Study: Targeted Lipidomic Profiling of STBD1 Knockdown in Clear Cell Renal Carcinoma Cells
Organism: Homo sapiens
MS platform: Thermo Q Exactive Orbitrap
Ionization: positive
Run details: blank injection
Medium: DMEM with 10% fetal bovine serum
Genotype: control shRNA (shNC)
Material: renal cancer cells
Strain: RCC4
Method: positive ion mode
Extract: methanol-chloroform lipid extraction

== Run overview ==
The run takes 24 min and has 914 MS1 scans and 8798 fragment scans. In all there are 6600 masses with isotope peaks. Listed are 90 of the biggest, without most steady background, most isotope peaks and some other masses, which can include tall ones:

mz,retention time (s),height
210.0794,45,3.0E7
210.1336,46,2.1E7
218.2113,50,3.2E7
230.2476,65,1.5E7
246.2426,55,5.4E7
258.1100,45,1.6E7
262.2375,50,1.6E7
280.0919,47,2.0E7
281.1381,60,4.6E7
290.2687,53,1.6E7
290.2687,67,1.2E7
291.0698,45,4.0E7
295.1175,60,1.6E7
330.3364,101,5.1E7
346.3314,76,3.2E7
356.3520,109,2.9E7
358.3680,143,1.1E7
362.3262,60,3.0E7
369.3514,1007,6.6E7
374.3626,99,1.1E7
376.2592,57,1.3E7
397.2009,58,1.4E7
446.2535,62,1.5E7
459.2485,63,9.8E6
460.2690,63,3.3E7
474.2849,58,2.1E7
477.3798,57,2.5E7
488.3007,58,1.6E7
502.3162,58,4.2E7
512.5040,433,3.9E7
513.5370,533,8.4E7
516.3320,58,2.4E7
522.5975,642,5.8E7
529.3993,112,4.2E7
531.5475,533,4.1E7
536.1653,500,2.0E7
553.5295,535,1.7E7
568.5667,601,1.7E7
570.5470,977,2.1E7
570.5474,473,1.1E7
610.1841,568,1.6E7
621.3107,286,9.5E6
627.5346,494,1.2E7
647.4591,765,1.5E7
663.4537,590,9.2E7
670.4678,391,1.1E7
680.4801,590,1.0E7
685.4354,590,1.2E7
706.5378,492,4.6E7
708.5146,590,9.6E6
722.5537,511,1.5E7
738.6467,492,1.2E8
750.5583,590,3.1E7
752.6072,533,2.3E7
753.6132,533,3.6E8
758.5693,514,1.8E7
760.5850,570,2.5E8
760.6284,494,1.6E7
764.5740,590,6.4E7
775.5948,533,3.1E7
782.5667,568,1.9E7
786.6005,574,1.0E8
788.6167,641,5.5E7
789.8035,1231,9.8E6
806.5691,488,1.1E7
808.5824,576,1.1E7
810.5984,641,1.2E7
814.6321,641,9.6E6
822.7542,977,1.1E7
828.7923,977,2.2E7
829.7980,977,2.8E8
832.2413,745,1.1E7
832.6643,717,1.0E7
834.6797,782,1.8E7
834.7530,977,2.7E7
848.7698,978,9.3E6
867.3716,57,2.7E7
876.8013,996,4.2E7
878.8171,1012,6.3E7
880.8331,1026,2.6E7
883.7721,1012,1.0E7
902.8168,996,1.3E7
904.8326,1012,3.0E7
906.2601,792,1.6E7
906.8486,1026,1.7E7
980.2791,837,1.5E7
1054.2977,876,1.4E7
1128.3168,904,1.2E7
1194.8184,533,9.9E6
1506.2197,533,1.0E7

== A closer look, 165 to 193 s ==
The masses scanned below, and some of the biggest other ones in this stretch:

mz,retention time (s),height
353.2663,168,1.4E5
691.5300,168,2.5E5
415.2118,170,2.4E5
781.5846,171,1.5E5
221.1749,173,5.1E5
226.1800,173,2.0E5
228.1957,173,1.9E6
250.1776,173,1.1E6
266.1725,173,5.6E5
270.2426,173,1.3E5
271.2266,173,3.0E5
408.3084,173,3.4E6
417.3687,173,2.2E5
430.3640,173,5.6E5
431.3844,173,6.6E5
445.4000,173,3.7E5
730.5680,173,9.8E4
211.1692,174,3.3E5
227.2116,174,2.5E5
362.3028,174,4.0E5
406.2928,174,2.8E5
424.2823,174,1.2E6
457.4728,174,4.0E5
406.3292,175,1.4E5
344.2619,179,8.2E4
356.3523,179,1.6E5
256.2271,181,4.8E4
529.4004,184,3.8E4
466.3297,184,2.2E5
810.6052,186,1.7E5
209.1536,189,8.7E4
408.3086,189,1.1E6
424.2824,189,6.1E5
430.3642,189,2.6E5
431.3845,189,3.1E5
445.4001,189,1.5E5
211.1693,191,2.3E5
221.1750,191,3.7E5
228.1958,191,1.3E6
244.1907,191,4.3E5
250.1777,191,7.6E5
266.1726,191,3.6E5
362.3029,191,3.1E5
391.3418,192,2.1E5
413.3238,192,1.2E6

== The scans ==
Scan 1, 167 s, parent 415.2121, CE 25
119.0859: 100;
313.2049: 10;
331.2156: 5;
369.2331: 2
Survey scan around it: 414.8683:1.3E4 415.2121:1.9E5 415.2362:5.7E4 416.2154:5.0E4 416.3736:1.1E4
Ion formula probably C24H31O6+. A better scan would help confirm this. Estimated probability 0.90.
Assigned peaks:
  m/z 119.0859 C9H11+
Possible structures (probability):
  Schizandrin, COc1cc2c(c(OC)c1OC)-c1c(cc(OC)c(OC)c1OC)CC(C)(O)C(C)C2 as [M+H-H2O]+, p=0.28
  Dimethyldibenzylidene sorbitol, Cc1ccc(C2OC3COC(c4ccc(C)c(C)c4)OC3C(C(O)CO)O2)cc1C as [M+H]+, p=0.05
  CCc1ccc(C2OC3COC(c4ccc(CC)cc4)OC3C(C(O)CO)O2)cc1 as [M+H]+, p=0.03
  none of these, p=0.64

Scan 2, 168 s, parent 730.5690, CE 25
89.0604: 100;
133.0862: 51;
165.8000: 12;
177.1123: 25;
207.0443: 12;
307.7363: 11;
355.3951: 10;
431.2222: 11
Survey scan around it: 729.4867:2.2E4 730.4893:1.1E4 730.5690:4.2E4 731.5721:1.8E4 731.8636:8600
[M+NH4]+ of C37H76O12; a weak lead is CCCCCCCCCCCCCCCOCCOCCOCCOCCOCCOCCOCCOCCOCCOCCOCCO or something close to it. Estimated probability 0.50.
Assigned peaks:
  m/z 89.0604 C4H9O2+
  m/z 133.0862 C6H13O3+
  m/z 177.1123 C8H17O4+
  m/z 355.3951 C24H51O+

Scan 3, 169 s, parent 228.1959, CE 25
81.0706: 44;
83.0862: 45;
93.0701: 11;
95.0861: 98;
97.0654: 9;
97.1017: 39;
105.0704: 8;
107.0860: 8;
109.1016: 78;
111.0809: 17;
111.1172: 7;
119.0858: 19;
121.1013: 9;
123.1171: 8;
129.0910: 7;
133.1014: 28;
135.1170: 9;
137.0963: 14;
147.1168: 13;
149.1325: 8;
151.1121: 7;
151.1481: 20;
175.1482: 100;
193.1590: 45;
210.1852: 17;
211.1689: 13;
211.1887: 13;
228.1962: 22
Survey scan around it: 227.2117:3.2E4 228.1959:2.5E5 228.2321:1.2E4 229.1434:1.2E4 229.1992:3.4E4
Composition C13H26NO2+; not identified further. Estimated probability 1.00. Likely class: Fatty Acyls.
Assigned peaks:
  m/z 81.0706 C6H9+
  m/z 83.0862 C6H11+
  m/z 93.0701 C7H9+
  m/z 95.0861 C7H11+
  m/z 97.0654 C6H9O+
  m/z 97.1017 C7H13+
  m/z 105.0704 C8H9+
  m/z 107.0860 C8H11+
  m/z 109.1016 C8H13+
  m/z 111.0809 C7H11O+
  m/z 111.1172 C8H15+
  m/z 119.0858 C9H11+
  m/z 121.1013 C9H13+
  m/z 123.1171 C9H15+
  m/z 129.0910 C7H13O2+ loss of C6H13N
  m/z 133.1014 C10H13+
  m/z 135.1170 C10H15+
  m/z 147.1168 C11H15+
  m/z 149.1325 C11H17+
  m/z 151.1121 C10H15O+
  m/z 151.1481 C11H19+ loss of C2H7NO2
  m/z 175.1482 C13H19+ loss of 2 H2O + NH3
  m/z 193.1590 C13H21O+ loss of H2O + NH3
  m/z 228.1962 C13H26NO2+ (precursor)

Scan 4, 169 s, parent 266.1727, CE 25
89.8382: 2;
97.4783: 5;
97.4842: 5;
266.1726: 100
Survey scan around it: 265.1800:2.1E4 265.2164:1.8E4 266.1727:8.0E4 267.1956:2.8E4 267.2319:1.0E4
Ion formula probably C13H25NNaO3+. Another ion of the same compound would help confirm this.

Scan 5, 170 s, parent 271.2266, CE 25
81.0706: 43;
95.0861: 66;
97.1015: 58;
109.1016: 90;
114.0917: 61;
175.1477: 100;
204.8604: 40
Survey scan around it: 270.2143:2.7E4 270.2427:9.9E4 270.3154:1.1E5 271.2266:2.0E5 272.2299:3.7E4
Composition C16H31O3+; not identified further. Estimated probability 0.99.
Assigned peaks:
  m/z 81.0706 C6H9+
  m/z 95.0861 C7H11+
  m/z 97.1015 C7H13+
  m/z 109.1016 C8H13+

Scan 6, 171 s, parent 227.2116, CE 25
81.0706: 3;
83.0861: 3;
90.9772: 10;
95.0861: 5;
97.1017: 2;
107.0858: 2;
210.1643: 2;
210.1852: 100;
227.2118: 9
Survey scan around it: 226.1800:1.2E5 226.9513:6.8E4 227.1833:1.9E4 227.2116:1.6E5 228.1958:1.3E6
A weak lead: FA 10:1 amide of 1,3-diaminopropane, C13H26N2O, [M+H]+. Estimated probability 0.50.
Assigned peaks:
  m/z 95.0861 C7H11+
  m/z 210.1852 C13H24NO+ loss of NH3
  m/z 227.2118 C13H27N2O+ (precursor)

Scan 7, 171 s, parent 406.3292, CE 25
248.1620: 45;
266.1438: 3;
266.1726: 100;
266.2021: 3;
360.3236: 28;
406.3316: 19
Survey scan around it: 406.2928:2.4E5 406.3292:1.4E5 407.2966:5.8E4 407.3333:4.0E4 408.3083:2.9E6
Ion formula probably C23H45NNaO3+. A better scan would help confirm this. The spectrum may be mixed.

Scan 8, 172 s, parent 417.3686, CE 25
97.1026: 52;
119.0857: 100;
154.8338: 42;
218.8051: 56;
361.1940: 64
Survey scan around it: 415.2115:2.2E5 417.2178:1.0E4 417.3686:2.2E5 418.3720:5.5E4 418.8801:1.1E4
Ion formula probably C23H49N2O4+. Some main peaks are unassigned, so the spectrum may be mixed.

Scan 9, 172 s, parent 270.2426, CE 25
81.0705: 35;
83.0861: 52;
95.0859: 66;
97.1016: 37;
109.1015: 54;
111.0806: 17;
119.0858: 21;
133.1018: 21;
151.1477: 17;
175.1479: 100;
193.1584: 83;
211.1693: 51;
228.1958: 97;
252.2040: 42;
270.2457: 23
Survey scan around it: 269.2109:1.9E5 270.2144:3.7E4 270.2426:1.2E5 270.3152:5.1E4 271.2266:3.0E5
Composition C16H32NO2+; not identified further. Estimated probability 0.98.
Assigned peaks:
  m/z 81.0705 C6H9+
  m/z 83.0861 C6H11+
  m/z 95.0859 C7H11+
  m/z 97.1016 C7H13+
  m/z 109.1015 C8H13+
  m/z 111.0806 C7H11O+
  m/z 119.0858 C9H11+
  m/z 133.1018 C10H13+
  m/z 211.1693 C13H23O2+ loss of C3H9N
  m/z 270.2457 C16H32NO2+ (precursor)

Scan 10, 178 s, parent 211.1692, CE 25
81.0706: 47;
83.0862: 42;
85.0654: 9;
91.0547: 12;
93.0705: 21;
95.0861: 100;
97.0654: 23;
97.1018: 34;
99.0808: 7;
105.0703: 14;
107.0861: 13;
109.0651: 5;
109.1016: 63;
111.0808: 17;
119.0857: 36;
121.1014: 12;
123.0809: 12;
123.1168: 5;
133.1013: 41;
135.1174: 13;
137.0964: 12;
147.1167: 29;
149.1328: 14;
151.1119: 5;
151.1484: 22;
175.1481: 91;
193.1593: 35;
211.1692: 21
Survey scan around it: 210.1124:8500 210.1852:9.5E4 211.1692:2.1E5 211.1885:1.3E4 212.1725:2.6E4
Comes out with scan 3, and the two masses fit one molecule, C13H25NO2, as [M+H]+ there and [M+H-NH3]+ here. The ion is then C13H23O2+.
Assigned peaks:
  m/z 81.0706 C6H9+
  m/z 83.0862 C6H11+
  m/z 85.0654 C5H9O+
  m/z 91.0547 C7H7+
  m/z 93.0705 C7H9+
  m/z 95.0861 C7H11+
  m/z 97.0654 C6H9O+
  m/z 97.1018 C7H13+
  m/z 99.0808 C6H11O+
  m/z 105.0703 C8H9+
  m/z 107.0861 C8H11+
  m/z 109.0651 C7H9O+
  m/z 109.1016 C8H13+
  m/z 111.0808 C7H11O+
  m/z 121.1014 C9H13+ loss of C4H10O2
  m/z 123.0809 C8H11O+ loss of C5H12O
  m/z 123.1168 C9H15+ loss of C4H8O2
  m/z 133.1013 C10H13+
  m/z 135.1174 C10H15+ loss of C3H8O2
  m/z 137.0964 C9H13O+ loss of C4H10O
  m/z 147.1167 C11H15+
  m/z 149.1328 C11H17+ loss of C2H6O2
  m/z 151.1119 C10H15O+ loss of C3H8O
  m/z 151.1484 C11H19+ loss of C2H4O2
  m/z 175.1481 C13H19+ loss of 2 H2O
  m/z 193.1593 C13H21O+ loss of H2O
  m/z 211.1692 C13H23O2+ (precursor)

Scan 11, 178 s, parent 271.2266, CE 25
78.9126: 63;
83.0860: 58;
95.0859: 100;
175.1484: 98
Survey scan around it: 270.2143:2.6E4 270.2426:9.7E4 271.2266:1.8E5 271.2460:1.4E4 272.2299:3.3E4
Composition C16H31O3+; not identified further. Estimated probability 0.91.
Assigned peaks:
  m/z 83.0860 C6H11+
  m/z 95.0859 C7H11+
  m/z 175.1484 C13H19+

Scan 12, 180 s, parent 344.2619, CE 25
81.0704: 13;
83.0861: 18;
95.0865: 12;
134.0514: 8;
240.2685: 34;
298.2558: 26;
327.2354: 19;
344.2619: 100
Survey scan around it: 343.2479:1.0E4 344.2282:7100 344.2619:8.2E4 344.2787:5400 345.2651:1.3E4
Composition C19H38NO2S+; not identified further.

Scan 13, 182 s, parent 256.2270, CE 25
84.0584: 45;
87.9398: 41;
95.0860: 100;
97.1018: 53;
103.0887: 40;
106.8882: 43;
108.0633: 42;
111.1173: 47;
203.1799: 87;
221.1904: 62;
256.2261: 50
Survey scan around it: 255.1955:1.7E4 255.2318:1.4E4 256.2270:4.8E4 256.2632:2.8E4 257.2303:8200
Composition C15H30NO2+; not identified further. Estimated probability 0.96.
Assigned peaks:
  m/z 95.0860 C7H11+
  m/z 97.1018 C7H13+
  m/z 111.1173 C8H15+
  m/z 203.1799 C15H23+ loss of 2 H2O + NH3
  m/z 221.1904 C15H25O+ loss of H2O + NH3
  m/z 256.2261 C15H30NO2+ (precursor)

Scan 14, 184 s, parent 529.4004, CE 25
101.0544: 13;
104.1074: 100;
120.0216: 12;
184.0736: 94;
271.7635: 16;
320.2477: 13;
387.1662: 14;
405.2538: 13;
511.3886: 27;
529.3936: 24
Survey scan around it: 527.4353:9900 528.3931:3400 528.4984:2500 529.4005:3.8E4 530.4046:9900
By mass alone: 104.1074 C5H14NO+. Commonly read as 104.1074 (choline), though other structures fit. Formula candidates: C32H53N2O4+ 0.84. If right, neutral C32H52N2O4, [M+H]+. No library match.

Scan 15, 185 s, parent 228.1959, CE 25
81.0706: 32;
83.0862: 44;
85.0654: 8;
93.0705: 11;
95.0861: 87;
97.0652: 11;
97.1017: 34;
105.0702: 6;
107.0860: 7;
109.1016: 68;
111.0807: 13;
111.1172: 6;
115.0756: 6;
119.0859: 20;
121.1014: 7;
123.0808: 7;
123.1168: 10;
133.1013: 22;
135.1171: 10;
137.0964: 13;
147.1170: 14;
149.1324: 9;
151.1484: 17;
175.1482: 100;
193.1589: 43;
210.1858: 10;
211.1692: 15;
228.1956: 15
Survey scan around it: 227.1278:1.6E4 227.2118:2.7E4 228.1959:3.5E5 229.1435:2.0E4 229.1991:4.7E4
Composition C13H26NO2+; not identified further. Estimated probability 1.00. Likely class: Fatty Acyls.
Assigned peaks:
  m/z 81.0706 C6H9+
  m/z 83.0862 C6H11+
  m/z 85.0654 C5H9O+
  m/z 93.0705 C7H9+
  m/z 95.0861 C7H11+
  m/z 97.0652 C6H9O+
  m/z 97.1017 C7H13+
  m/z 105.0702 C8H9+
  m/z 107.0860 C8H11+
  m/z 109.1016 C8H13+
  m/z 111.0807 C7H11O+
  m/z 111.1172 C8H15+
  m/z 115.0756 C6H11O2+
  m/z 119.0859 C9H11+
  m/z 121.1014 C9H13+
  m/z 123.0808 C8H11O+
  m/z 123.1168 C9H15+
  m/z 133.1013 C10H13+
  m/z 135.1171 C10H15+
  m/z 147.1170 C11H15+
  m/z 149.1324 C11H17+
  m/z 151.1484 C11H19+ loss of C2H7NO2
  m/z 175.1482 C13H19+ loss of 2 H2O + NH3
  m/z 193.1589 C13H21O+ loss of H2O + NH3
  m/z 210.1858 C13H24NO+ loss of H2O
  m/z 228.1956 C13H26NO2+ (precursor)

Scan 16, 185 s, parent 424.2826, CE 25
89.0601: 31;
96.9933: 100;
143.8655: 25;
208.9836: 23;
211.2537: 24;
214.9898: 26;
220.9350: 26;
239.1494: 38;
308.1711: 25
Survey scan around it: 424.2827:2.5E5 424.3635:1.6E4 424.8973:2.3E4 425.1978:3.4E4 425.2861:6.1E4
By mass alone: 89.0601 C4H9O2+. Commonly read as 89.0601 (polyethylene glycol unit), though other structures fit. Formula candidates: C20H43NO6P+ 0.41. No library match.

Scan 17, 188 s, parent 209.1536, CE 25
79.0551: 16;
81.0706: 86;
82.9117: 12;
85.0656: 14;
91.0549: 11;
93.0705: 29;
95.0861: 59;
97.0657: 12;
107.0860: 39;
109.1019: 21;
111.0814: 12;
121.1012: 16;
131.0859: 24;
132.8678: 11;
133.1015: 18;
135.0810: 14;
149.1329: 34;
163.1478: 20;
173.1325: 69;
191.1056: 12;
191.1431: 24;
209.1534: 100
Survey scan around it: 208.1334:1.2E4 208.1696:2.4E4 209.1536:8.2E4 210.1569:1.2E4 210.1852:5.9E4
Composition C13H21O2+; not identified further. Estimated probability 1.00.
Assigned peaks:
  m/z 79.0551 C6H7+
  m/z 81.0706 C6H9+
  m/z 85.0656 C5H9O+
  m/z 91.0549 C7H7+
  m/z 93.0705 C7H9+
  m/z 95.0861 C7H11+
  m/z 97.0657 C6H9O+
  m/z 107.0860 C8H11+
  m/z 109.1019 C8H13+
  m/z 111.0814 C7H11O+ loss of C6H10O
  m/z 121.1012 C9H13+ loss of C4H8O2
  m/z 131.0859 C10H11+
  m/z 133.1015 C10H13+ loss of C3H8O2
  m/z 135.0810 C9H11O+ loss of C4H10O
  m/z 149.1329 C11H17+ loss of C2H4O2
  m/z 173.1325 C13H17+ loss of 2 H2O
  m/z 191.1431 C13H19O+ loss of H2O
  m/z 209.1534 C13H21O2+ (precursor)

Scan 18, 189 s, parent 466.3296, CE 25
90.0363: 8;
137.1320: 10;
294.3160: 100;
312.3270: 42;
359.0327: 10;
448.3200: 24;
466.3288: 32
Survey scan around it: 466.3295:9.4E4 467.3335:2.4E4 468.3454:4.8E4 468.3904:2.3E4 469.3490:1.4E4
Likely formula C23H48NO6P ([M+H]+, ion C23H49NO6P+). Estimated probability 0.96. Likely class: Glycerophospholipids.
Assigned peaks:
  m/z 294.3160 C20H40N+
  m/z 312.3270 C20H42NO+
  m/z 448.3200 C23H47NO5P+ loss of H2O
  m/z 466.3288 C23H49NO6P+ (precursor)

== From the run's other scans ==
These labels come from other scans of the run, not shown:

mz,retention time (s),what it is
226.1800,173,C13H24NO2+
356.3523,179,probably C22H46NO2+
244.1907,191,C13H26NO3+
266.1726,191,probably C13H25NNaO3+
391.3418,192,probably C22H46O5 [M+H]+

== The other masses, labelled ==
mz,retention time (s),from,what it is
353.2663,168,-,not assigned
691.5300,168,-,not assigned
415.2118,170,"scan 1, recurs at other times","tentatively C24H31O6+ (perhaps background, or a peak's tail)"
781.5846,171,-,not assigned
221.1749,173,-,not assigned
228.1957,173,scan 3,"C13H26NO2+, which with 250.1776 and 211.1692 fits [M+H]+ of C13H25NO2"
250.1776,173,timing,probably [M+Na]+ of the molecule that gives 228.1957 (C13H25NO2)
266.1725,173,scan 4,tentatively C13H25NNaO3+
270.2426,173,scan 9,C16H32NO2+
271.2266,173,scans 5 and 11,C16H31O3+
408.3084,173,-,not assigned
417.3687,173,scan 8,tentatively C23H49N2O4+ (the spectrum may be mixed)
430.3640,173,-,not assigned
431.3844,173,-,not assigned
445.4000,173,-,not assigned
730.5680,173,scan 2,"tentatively CCCCCCCCCCCCCCCOCCOCCOCCOCCOCCOCCOCCOCCOCCOCCOCCO or an isomer, C37H76O12 [M+NH4]+, usually a lab contaminant"
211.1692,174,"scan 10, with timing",probably [M+H-NH3]+ of the molecule that gives 228.1957 (C13H25NO2)
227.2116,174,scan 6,"tentatively FA 10:1 amide of 1,3-diaminopropane, C13H26N2O [M+H]+, usually a lab contaminant"
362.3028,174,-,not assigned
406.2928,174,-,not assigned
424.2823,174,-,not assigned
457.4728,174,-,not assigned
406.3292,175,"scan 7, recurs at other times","tentatively C23H45NNaO3+ (the spectrum may be mixed) (perhaps background, or a peak's tail)"
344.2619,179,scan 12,probably C19H38NO2S+
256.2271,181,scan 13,C15H30NO2+
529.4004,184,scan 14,not assigned
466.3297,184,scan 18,probably C23H48NO6P [M+H]+
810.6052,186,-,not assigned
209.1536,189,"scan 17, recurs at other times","C13H21O2+ (perhaps background, or a peak's tail)"
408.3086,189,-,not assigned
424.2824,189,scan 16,not assigned
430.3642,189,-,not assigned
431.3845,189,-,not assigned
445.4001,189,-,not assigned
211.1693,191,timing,probably [M+H-NH3]+ of the molecule that gives 228.1958 (C13H25NO2)
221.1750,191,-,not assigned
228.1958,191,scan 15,"C13H26NO2+, which with 250.1777 and 211.1693 fits [M+H]+ of C13H25NO2"
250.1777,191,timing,probably [M+Na]+ of the molecule that gives 228.1958 (C13H25NO2)
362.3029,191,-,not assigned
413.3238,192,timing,probably [M+Na]+ of the molecule that gives 391.3418 (C22H46O5)

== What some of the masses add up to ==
- At 173 s, 3 masses probably come from one molecule, C13H25NO2: 228.1957 [M+H]+, 250.1776 [M+Na]+ and 211.1692 [M+H-NH3]+.
- At 191 s, 3 masses probably come from one molecule, C13H25NO2: 228.1958 [M+H]+, 250.1777 [M+Na]+ and 211.1693 [M+H-NH3]+.
- At 192 s, 2 masses probably come from one molecule, C22H46O5: 391.3418 [M+H]+ and 413.3238 [M+Na]+.